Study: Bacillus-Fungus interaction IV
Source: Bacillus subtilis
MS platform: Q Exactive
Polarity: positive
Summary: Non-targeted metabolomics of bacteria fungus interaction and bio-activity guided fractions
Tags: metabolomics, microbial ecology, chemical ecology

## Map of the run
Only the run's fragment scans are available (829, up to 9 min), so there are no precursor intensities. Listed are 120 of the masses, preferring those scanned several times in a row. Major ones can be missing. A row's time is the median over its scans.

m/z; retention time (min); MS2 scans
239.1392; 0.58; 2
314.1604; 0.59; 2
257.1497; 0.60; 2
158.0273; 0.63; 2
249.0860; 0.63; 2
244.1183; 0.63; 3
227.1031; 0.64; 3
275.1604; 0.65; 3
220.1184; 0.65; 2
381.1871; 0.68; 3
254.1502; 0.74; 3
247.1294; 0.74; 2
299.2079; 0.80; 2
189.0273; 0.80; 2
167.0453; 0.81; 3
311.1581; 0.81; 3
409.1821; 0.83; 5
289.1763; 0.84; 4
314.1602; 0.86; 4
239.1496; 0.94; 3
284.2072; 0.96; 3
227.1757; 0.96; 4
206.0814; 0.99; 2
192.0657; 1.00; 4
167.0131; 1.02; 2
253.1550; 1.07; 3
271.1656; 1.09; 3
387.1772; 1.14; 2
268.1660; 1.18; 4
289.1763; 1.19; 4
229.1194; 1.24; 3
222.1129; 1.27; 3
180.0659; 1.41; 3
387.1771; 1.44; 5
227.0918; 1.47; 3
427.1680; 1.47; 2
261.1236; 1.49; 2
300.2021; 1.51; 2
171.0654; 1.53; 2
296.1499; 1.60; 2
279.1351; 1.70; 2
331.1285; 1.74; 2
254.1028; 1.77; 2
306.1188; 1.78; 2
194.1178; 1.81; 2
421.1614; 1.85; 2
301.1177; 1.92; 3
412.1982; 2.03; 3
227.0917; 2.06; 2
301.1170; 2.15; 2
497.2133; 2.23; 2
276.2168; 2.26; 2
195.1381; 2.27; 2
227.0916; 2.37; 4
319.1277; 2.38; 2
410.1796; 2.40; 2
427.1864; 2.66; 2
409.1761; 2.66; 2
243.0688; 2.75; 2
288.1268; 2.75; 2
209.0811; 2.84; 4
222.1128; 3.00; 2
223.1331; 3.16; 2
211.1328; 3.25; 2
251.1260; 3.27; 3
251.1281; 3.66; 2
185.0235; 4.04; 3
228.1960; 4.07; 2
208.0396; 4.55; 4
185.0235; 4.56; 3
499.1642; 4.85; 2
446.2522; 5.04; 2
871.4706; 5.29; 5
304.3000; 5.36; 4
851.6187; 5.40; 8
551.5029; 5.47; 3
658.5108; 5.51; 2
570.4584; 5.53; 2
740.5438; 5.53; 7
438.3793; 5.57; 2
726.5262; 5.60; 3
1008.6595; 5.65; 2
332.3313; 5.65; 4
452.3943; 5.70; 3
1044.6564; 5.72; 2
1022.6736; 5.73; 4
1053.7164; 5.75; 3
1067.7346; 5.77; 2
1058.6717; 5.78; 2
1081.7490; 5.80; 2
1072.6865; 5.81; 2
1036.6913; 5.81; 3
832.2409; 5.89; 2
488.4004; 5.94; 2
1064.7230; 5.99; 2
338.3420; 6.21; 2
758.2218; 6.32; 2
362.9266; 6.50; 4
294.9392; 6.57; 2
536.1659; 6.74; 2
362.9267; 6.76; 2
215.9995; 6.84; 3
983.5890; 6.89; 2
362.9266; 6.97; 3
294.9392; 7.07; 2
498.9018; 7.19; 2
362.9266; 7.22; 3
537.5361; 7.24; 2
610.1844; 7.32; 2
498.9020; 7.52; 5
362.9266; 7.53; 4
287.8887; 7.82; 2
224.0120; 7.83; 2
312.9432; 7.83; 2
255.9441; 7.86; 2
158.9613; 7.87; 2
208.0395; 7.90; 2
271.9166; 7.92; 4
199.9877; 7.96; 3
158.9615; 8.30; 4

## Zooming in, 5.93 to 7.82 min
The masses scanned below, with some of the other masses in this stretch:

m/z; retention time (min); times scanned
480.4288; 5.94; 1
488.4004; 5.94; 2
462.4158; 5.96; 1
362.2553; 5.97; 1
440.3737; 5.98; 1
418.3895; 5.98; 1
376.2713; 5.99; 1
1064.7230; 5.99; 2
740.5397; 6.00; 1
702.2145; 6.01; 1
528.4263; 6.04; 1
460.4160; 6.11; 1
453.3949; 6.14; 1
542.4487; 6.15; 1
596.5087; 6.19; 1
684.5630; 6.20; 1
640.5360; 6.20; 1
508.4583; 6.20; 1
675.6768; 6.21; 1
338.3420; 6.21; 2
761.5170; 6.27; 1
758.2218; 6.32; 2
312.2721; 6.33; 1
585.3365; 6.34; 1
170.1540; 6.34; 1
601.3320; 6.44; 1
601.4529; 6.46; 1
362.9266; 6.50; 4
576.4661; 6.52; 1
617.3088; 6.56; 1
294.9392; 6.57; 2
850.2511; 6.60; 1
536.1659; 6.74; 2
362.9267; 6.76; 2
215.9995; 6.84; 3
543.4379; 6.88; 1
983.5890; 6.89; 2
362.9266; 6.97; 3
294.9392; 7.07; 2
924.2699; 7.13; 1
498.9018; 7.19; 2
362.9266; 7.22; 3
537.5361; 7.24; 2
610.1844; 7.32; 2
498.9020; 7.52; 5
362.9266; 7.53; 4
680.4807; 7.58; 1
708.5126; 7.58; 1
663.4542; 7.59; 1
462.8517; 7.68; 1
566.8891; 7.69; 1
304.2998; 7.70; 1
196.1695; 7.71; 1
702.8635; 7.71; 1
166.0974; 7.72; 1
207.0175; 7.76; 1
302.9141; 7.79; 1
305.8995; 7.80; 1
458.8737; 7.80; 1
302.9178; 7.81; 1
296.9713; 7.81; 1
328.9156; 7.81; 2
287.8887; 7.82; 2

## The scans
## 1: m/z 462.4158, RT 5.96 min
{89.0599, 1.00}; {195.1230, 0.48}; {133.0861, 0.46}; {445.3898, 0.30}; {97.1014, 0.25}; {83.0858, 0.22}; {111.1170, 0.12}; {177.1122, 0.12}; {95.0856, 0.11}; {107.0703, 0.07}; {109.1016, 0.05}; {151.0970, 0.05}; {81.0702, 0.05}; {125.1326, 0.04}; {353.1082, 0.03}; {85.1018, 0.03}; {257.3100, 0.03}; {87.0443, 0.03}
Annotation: [M+NH4]+ of C26H52O5; a weak lead is 2-[2-[2-(2-octadec-9-enoxyethoxy)ethoxy]ethoxy]ethanol, CCCCCCCCC=CCCCCCCCCOCCOCCOCCOCCO or something close to it.
Fragment ions: 81.0702 C6H9+; 83.0858 C6H11+; 95.0856 C7H11+; 97.1014 C7H13+; 107.0703 C4H11O3+; 109.1016 C8H13+; 111.1170 C8H15+; 151.0970 C6H15O4+; 195.1230 C8H19O5+; 445.3898 C26H53O5+ (NH3 lost)

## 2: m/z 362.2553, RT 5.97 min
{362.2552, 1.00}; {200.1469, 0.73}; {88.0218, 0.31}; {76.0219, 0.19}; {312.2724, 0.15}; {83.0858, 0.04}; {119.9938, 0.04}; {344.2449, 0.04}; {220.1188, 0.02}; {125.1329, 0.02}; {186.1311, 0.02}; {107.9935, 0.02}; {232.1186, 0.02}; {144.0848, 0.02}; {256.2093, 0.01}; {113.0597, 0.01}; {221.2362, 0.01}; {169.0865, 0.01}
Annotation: Small ions: 83.0858 C6H11+. Formula candidates: C19H40NOS2+, score 0.26.

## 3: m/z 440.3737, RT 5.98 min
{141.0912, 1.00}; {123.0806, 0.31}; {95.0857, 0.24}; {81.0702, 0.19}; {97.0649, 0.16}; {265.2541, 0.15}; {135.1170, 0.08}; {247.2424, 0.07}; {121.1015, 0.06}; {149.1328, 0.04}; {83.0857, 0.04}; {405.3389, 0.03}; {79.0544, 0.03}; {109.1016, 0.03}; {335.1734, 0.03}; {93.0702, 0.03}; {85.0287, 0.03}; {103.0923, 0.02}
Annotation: Likely formula C26H46O4 ([M+NH4]+, ion C26H50NO4+).
Fragment ions: 81.0702 C6H9+; 95.0857 C7H11+; 97.0649 C6H9O+; 121.1015 C9H13+; 123.0806 C8H11O+; 135.1170 C10H15+; 141.0912 C8H13O2+; 247.2424 C18H31+ (C8H19NO4 lost)

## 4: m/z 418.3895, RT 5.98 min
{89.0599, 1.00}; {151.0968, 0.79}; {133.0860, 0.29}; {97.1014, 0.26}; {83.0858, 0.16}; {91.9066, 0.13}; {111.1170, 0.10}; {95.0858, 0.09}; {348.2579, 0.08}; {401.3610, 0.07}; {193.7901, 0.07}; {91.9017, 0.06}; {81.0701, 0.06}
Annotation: Likely formula C24H48O4 ([M+NH4]+, ion C24H52NO4+). Class: Organooxygen compounds.
Chance of each structure for C24H48O4 [M+NH4]+: 2-[2-[2-[(Z)-octadec-9-enoxy]ethoxy]ethoxy]ethanol, CCCCCCCCC=CCCCCCCCCOCCOCCOCCO, p=0.44; none of these, p=0.56
Fragment ions: 81.0701 C6H9+; 83.0858 C6H11+; 95.0858 C7H11+; 97.1014 C7H13+; 111.1170 C8H15+; 151.0968 C6H15O4+

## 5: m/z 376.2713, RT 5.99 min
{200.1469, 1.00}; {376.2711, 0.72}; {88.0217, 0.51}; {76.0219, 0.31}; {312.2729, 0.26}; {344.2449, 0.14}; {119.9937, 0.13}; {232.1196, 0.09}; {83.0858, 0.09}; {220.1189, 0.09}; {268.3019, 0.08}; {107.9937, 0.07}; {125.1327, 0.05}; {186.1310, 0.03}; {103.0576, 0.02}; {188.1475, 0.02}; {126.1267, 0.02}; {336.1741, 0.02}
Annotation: Neutral losses: CH4O to 344.2449. Small ions: 125.1327 C9H17+, 83.0858 C6H11+.

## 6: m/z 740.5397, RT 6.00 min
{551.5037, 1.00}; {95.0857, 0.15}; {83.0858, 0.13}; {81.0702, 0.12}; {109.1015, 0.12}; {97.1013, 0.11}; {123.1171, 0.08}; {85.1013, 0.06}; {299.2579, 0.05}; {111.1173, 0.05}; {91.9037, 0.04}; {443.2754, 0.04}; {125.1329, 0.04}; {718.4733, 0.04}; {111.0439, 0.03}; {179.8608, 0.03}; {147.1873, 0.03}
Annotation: Likely formula C38H75O10P ([M+NH4]+, ion C38H79NO10P+).
Fragment ions: 81.0702 C6H9+; 83.0858 C6H11+; 85.1013 C6H13+; 95.0857 C7H11+; 97.1013 C7H13+; 109.1015 C8H13+; 111.1173 C8H15+; 123.1171 C9H15+; 299.2579 C18H35O3+; 551.5037 C35H67O4+

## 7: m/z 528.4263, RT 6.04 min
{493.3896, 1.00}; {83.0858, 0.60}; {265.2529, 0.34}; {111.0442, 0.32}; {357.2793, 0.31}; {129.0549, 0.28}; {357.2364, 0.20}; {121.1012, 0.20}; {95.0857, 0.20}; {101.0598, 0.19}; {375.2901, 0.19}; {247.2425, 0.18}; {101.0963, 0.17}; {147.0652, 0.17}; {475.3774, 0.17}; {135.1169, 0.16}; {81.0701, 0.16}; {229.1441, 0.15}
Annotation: Likely formula C30H54O6 ([M+NH4]+, ion C30H58NO6+).
Fragment ions: 81.0701 C6H9+; 83.0858 C6H11+; 95.0857 C7H11+; 101.0598 C5H9O2+; 101.0963 C6H13O+; 111.0442 C6H7O2+; 121.1012 C9H13+; 129.0549 C6H9O3+; 135.1169 C10H15+; 147.0652 C6H11O4+; 229.1441 C12H21O4+; 247.2425 C18H31+; 265.2529 C18H33O+; 475.3774 C30H51O4+ (2 H2O + NH3 lost); 493.3896 C30H53O5+ (H2O + NH3 lost)

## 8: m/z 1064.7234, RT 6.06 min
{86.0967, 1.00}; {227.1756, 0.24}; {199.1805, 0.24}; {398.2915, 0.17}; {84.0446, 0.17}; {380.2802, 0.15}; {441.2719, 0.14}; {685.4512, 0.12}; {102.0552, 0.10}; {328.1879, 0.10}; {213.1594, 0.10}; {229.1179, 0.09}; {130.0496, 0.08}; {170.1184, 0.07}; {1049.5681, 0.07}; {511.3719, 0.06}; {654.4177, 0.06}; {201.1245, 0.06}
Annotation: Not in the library, but it fragments like Surfactin B (CC(C)CCCCCCCCC1CC(=O)NC(CCC(=O)O)C(=O)NC(CC(C)C)C(=O)NC(CC(C)C)C(=O)NC(C(C)C)C(=O)NC(CC(=O)O)C(=O)NC(CC(C)C)C(=O)NC(CC(C)C)C(=O)O1) offset by +42.0470 = +C3H6. That gives C55H97N7O13 ([M+H]+). Likely change: C3H6 more (longer chain). The scaffold is a hypothesis.
Fragment ions: 84.0446 C4H6NO+; 86.0967 C5H12N+; 102.0552 C4H8NO2+; 130.0496 C5H8NO3+; 170.1184 C9H16NO2+; 199.1805 C11H23N2O+; 201.1245 C9H17N2O3+; 213.1594 C11H21N2O2+; 227.1756 C12H23N2O2+; 229.1179 C10H17N2O4+; 441.2719 C21H37N4O6+

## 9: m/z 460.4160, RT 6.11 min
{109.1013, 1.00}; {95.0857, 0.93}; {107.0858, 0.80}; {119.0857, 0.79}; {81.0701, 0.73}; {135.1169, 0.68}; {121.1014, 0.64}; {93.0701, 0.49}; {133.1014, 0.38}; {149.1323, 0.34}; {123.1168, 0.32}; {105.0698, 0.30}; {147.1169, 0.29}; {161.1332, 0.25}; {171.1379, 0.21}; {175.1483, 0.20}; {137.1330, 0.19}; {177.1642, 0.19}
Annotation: Likely formula C30H50O2 ([M+NH4]+, ion C30H54NO2+). Class: Prenol lipids.
Chance of each structure for C30H50O2 [M+NH4]+: diepoxysqualene, CC(=CCCC=C(C)CCC=C(C)CCC1OC1(C)C)CCC=C(C)CCC1OC1(C)C, p=0.20; CC(=CCCC=C(C)CCC1OC1(C)C)CCC=C(C)CCC=C(C)CCC1OC1(C)C, p=0.03; none of these, p=0.77
Fragment ions: 81.0701 C6H9+; 93.0701 C7H9+; 95.0857 C7H11+; 105.0698 C8H9+; 107.0858 C8H11+; 109.1013 C8H13+; 119.0857 C9H11+; 121.1014 C9H13+; 123.1168 C9H15+; 133.1014 C10H13+; 135.1169 C10H15+; 137.1330 C10H17+; 147.1169 C11H15+; 149.1323 C11H17+; 161.1332 C12H17+; 171.1379 C10H19O2+; 175.1483 C13H19+; 177.1642 C13H21+

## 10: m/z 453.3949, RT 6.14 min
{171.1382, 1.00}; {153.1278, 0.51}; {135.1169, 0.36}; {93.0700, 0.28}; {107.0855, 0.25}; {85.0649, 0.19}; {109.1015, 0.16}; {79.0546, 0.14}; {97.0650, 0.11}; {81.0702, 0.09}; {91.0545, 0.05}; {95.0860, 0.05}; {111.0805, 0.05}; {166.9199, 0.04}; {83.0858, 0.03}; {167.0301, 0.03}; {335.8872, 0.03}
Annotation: Ion formula probably C28H53O4+.
Fragment ions: 79.0546 C6H7+; 81.0702 C6H9+; 85.0649 C5H9O+; 91.0545 C7H7+; 93.0700 C7H9+; 95.0860 C7H11+; 97.0650 C6H9O+; 107.0855 C8H11+; 109.1015 C8H13+; 111.0805 C7H11O+; 135.1169 C10H15+; 153.1278 C10H17O+; 171.1382 C10H19O2+

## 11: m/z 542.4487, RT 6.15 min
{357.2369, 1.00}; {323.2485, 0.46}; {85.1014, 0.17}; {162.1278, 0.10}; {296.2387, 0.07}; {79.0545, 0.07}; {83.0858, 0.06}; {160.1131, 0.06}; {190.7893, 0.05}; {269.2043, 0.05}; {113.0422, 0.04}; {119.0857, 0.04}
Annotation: Small ions: 162.1278 C11H16N+, 85.1014 C6H13+, 83.0858 C6H11+, 79.0545 C6H7+.

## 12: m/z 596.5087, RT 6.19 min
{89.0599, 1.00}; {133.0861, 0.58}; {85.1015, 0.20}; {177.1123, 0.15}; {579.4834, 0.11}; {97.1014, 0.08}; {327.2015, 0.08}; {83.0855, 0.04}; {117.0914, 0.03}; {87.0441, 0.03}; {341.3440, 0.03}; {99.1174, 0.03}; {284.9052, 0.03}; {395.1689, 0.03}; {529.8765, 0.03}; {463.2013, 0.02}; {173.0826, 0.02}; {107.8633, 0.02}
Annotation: [M+NH4]+ of C32H66O8; a weak lead is CCCCCCCCCCCCCCCCCCOCCOCCOCCOCCOCCOCCOCCO or something close to it.
Fragment ions: 85.1015 C6H13+; 97.1014 C7H13+; 327.2015 C14H31O8+; 579.4834 C32H67O8+ (NH3 lost)

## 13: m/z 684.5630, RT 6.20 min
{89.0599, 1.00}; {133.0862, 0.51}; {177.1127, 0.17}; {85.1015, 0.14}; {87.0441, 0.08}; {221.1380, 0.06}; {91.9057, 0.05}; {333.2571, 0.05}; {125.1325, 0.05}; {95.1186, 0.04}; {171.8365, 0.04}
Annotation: [M+NH4]+ of C36H74O10; probably CCCCCCCCCCCCCCCCCCOCCOCCOCCOCCOCCOCCOCCOCCOCCO or a near isomer.
Fragment ions: 85.1015 C6H13+; 87.0441 C4H7O2+; 125.1325 C9H17+; 333.2571 C25H33+

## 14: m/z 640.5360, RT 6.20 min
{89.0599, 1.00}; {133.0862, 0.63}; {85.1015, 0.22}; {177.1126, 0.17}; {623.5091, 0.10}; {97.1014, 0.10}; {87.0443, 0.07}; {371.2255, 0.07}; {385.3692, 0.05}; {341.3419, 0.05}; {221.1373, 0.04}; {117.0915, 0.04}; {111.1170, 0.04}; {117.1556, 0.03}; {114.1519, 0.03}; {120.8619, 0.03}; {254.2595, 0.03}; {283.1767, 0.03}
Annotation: [M+NH4]+ of C34H70O9; a weak lead is CCCCCCCCCCCCCCCCCCOCCOCCOCCOCCOCCOCCOCCOCCO or something close to it.
Fragment ions: 85.1015 C6H13+; 87.0443 C4H7O2+; 97.1014 C7H13+; 117.0915 C6H13O2+; 341.3419 C22H45O2+; 623.5091 C34H71O9+ (NH3 lost)

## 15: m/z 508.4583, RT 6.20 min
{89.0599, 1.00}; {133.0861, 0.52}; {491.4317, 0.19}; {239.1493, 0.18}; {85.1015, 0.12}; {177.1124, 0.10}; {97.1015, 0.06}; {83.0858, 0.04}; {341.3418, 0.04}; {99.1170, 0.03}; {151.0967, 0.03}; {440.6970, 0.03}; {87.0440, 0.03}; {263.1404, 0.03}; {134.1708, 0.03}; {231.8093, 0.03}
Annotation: [M+NH4]+ of C28H58O6; a weak lead is 2-[2-[2-[2-(2-octadecoxyethoxy)ethoxy]ethoxy]ethoxy]ethanol, CCCCCCCCCCCCCCCCCCOCCOCCOCCOCCOCCO or something close to it.
Fragment ions: 85.1015 C6H13+; 97.1015 C7H13+; 239.1493 C10H23O6+; 491.4317 C28H59O6+ (NH3 lost)

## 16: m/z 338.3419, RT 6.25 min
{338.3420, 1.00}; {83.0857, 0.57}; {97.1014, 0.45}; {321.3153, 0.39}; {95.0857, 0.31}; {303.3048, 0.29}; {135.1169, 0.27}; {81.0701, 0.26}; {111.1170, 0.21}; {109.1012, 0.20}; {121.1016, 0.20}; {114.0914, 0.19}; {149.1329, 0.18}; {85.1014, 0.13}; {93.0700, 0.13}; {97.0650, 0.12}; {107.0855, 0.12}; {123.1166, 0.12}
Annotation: Composition C22H44NO+; not identified further. Class: Fatty Acyls. May be an in-source fragment.
Fragment ions: 81.0701 C6H9+; 83.0857 C6H11+; 85.1014 C6H13+; 93.0700 C7H9+; 95.0857 C7H11+; 97.0650 C6H9O+; 97.1014 C7H13+; 107.0855 C8H11+; 109.1012 C8H13+; 111.1170 C8H15+; 114.0914 C6H12NO+; 121.1016 C9H13+; 123.1166 C9H15+; 135.1169 C10H15+; 149.1329 C11H17+; 303.3048 C22H39+ (H2O + NH3 lost); 321.3153 C22H41O+ (NH3 lost); 338.3420 C22H44NO+ precursor

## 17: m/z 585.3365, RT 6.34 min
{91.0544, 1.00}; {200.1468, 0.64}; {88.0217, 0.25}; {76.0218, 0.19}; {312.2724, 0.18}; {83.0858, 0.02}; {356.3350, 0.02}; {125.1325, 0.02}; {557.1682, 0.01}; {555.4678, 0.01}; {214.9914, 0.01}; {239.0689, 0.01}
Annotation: Small ions: 91.0544 C7H7+. Possible markers: 91.0544 (benzyl or tropylium). Formula candidates: C33H49N2O5S+, score 0.11.

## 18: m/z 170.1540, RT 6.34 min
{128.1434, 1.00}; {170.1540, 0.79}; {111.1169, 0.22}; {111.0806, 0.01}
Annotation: Likely formula C10H19NO ([M+H]+, ion C10H20NO+).
Fragment ions: 111.1169 C8H15+ (C2H5NO lost); 128.1434 C8H18N+ (C2H2O lost); 170.1540 C10H20NO+ precursor

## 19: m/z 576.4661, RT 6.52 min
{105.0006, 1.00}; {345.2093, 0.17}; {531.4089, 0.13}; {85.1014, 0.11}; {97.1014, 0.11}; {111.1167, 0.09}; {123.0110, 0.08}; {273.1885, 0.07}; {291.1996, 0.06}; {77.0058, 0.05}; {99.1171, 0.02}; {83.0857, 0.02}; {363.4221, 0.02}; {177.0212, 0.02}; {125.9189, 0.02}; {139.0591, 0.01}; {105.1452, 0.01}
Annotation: Likely formula C32H62O5S ([M+NH4]+, ion C32H66NO5S+).
Fragment ions: 77.0058 C2H5OS+; 85.1014 C6H13+; 97.1014 C7H13+; 105.0006 C3H5O2S+; 111.1167 C8H15+; 123.0110 C3H7O3S+; 273.1885 C15H29O2S+; 291.1996 C15H31O3S+; 531.4089 C30H59O5S+ (C2H7N lost)

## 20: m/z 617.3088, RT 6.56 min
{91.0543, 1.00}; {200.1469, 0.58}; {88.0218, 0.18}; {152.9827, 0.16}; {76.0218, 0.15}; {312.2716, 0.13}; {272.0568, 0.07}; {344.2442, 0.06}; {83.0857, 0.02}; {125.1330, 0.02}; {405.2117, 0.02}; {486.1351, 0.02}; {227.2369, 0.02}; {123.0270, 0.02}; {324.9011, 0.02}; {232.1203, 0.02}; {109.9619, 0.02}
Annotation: Tentatively Cc1noc(C)c1NC(=O)Nc1ccc2c(c1)C(=O)N(C)C1CCC(CC(=O)NC3CCN(Cc4ccccc4)C3)OC1CO2 (C33H40N6O6, [M+H]+).
Chance of each structure for C33H40N6O6 [M+H]+: Cc1noc(C)c1NC(=O)Nc1ccc2c(c1)C(=O)N(C)C1CCC(CC(=O)NC3CCN(Cc4ccccc4)C3)OC1CO2, p=0.66; none of these, p=0.34
Fragment ions: 91.0543 C7H7+

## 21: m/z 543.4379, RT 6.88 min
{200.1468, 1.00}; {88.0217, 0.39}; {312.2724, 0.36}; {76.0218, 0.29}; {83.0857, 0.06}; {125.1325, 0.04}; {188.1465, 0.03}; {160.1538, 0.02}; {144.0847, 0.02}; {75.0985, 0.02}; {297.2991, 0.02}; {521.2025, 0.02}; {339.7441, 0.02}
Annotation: Small ions: 83.0857 C6H11+. Formula candidates: C31H63N2OS2+, score 0.20.

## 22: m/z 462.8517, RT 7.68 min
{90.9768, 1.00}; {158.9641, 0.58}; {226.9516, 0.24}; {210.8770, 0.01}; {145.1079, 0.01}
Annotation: Probably not a sample metabolite as such: salt cluster ion, C4H8O10Cl2Na6K+.

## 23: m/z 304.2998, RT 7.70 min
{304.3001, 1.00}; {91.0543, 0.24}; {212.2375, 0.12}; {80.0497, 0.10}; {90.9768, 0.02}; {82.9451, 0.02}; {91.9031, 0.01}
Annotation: [M]+ of C21H38N; a weak lead is Benzododecinium, CCCCCCCCCCCC[N+](C)(C)Cc1ccccc1 or something close to it.
Fragment ions: 80.0497 C5H6N+; 91.0543 C7H7+; 212.2375 C14H30N+ (C7H8 lost); 304.3001 C21H38N+ precursor

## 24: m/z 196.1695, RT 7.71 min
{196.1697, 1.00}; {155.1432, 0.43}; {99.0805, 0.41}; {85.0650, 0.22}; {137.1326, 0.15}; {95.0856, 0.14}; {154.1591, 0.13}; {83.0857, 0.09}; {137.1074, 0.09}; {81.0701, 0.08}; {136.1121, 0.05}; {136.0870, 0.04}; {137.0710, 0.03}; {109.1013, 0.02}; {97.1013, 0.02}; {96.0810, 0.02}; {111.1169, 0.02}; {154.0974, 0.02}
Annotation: Composition C12H22NO+; not identified further.
Fragment ions: 81.0701 C6H9+ (C6H13NO lost); 83.0857 C6H11+ (C6H11NO lost); 85.0650 C5H9O+ (C7H13N lost); 95.0856 C7H11+ (C5H11NO lost); 96.0810 C6H10N+ (C6H12O lost); 97.1013 C7H13+ (C5H9NO lost); 99.0805 C6H11O+ (C6H11N lost); 109.1013 C8H13+ (C4H9NO lost); 136.1121 C9H14N+ (C3H8O lost); 137.1326 C10H17+ (C2H5NO lost); 154.1591 C10H20N+ (C2H2O lost); 155.1432 C10H19O+ (C2H3N lost); 196.1697 C12H22NO+ precursor

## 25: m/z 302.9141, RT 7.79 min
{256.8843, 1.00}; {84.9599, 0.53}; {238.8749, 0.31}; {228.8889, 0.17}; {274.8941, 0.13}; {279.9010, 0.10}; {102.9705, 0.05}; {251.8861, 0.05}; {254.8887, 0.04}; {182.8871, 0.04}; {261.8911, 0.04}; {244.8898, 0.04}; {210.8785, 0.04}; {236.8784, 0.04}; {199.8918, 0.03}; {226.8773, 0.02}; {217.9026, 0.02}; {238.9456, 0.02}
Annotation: Likely inorganic or metal-containing ion.

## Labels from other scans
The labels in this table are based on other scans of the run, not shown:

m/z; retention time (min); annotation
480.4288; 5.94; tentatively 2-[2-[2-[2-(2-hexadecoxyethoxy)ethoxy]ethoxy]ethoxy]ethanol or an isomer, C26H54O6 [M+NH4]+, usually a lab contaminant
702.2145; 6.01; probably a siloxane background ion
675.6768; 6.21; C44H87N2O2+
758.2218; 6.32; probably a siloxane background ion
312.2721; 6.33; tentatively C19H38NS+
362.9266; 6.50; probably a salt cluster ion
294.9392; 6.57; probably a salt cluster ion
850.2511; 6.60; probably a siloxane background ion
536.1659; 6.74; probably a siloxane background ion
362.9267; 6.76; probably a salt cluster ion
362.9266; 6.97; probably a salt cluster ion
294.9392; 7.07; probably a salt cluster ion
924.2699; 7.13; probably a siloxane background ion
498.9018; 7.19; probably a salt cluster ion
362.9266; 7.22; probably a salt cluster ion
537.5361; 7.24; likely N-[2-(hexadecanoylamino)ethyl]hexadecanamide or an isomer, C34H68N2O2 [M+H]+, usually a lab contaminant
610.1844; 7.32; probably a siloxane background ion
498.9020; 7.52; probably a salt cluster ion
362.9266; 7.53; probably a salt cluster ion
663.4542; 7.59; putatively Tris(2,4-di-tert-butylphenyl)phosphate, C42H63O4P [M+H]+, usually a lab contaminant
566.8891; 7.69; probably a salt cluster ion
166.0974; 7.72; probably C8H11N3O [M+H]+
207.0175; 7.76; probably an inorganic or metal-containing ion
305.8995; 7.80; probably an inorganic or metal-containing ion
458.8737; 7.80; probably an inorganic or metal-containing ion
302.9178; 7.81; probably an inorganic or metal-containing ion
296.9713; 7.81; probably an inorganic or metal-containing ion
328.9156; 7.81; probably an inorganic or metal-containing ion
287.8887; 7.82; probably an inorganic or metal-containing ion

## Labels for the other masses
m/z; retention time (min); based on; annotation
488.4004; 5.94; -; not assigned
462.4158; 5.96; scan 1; tentatively 2-[2-[2-(2-octadec-9-enoxyethoxy)ethoxy]ethoxy]ethanol or an isomer, C26H52O5 [M+NH4]+, usually a lab contaminant
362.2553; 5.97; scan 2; not assigned
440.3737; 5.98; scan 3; probably C26H46O4 [M+NH4]+
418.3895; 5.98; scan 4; probably C24H48O4 [M+NH4]+
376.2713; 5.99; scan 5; not assigned
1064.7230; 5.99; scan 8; probably C55H97N7O13 [M+H]+
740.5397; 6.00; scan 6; probably C38H75O10P [M+NH4]+
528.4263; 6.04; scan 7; probably C30H54O6 [M+NH4]+
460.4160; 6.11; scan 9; probably C30H50O2 [M+NH4]+
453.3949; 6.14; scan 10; tentatively C28H53O4+
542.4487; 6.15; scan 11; not assigned
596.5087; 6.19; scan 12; tentatively CCCCCCCCCCCCCCCCCCOCCOCCOCCOCCOCCOCCOCCO or an isomer, C32H66O8 [M+NH4]+, usually a lab contaminant
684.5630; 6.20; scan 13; likely CCCCCCCCCCCCCCCCCCOCCOCCOCCOCCOCCOCCOCCOCCOCCO or an isomer, C36H74O10 [M+NH4]+, usually a lab contaminant
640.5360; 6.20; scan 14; tentatively CCCCCCCCCCCCCCCCCCOCCOCCOCCOCCOCCOCCOCCOCCO or an isomer, C34H70O9 [M+NH4]+, usually a lab contaminant
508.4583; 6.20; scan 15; tentatively 2-[2-[2-[2-(2-octadecoxyethoxy)ethoxy]ethoxy]ethoxy]ethanol or an isomer, C28H58O6 [M+NH4]+, usually a lab contaminant
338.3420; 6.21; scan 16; C22H44NO+
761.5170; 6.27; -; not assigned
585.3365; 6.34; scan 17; not assigned
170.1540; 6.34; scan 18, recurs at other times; probably C10H19NO [M+H]+ (perhaps background, or a peak's tail)
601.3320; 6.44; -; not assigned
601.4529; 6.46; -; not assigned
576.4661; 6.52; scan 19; probably C32H62O5S [M+NH4]+
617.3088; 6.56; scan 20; tentatively Cc1noc(C)c1NC(=O)Nc1ccc2c(c1)C(=O)N(C)C1CCC(CC(=O)NC3CCN(Cc4ccccc4)C3)OC1CO2, C33H40N6O6 [M+H]+
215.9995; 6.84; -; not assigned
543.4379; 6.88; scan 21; not assigned
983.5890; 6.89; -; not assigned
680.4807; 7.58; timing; probably [M+NH4]+ of the molecule that gives 663.4542 (putatively Tris(2,4-di-tert-butylphenyl)phosphate), usually a lab contaminant
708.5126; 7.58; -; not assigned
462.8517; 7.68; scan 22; probably a salt cluster ion
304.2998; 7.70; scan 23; tentatively Benzododecinium or an isomer, C21H38N [M]+, usually a lab contaminant
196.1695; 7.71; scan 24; C12H22NO+
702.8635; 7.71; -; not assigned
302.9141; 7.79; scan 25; probably an inorganic or metal-containing ion

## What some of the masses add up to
- At 7.59 min, 2 masses probably come from one molecule, putatively Tris(2,4-di-tert-butylphenyl)phosphate (C42H63O4P), usually a lab contaminant: 663.4542 [M+H]+ and 680.4807 [M+NH4]+.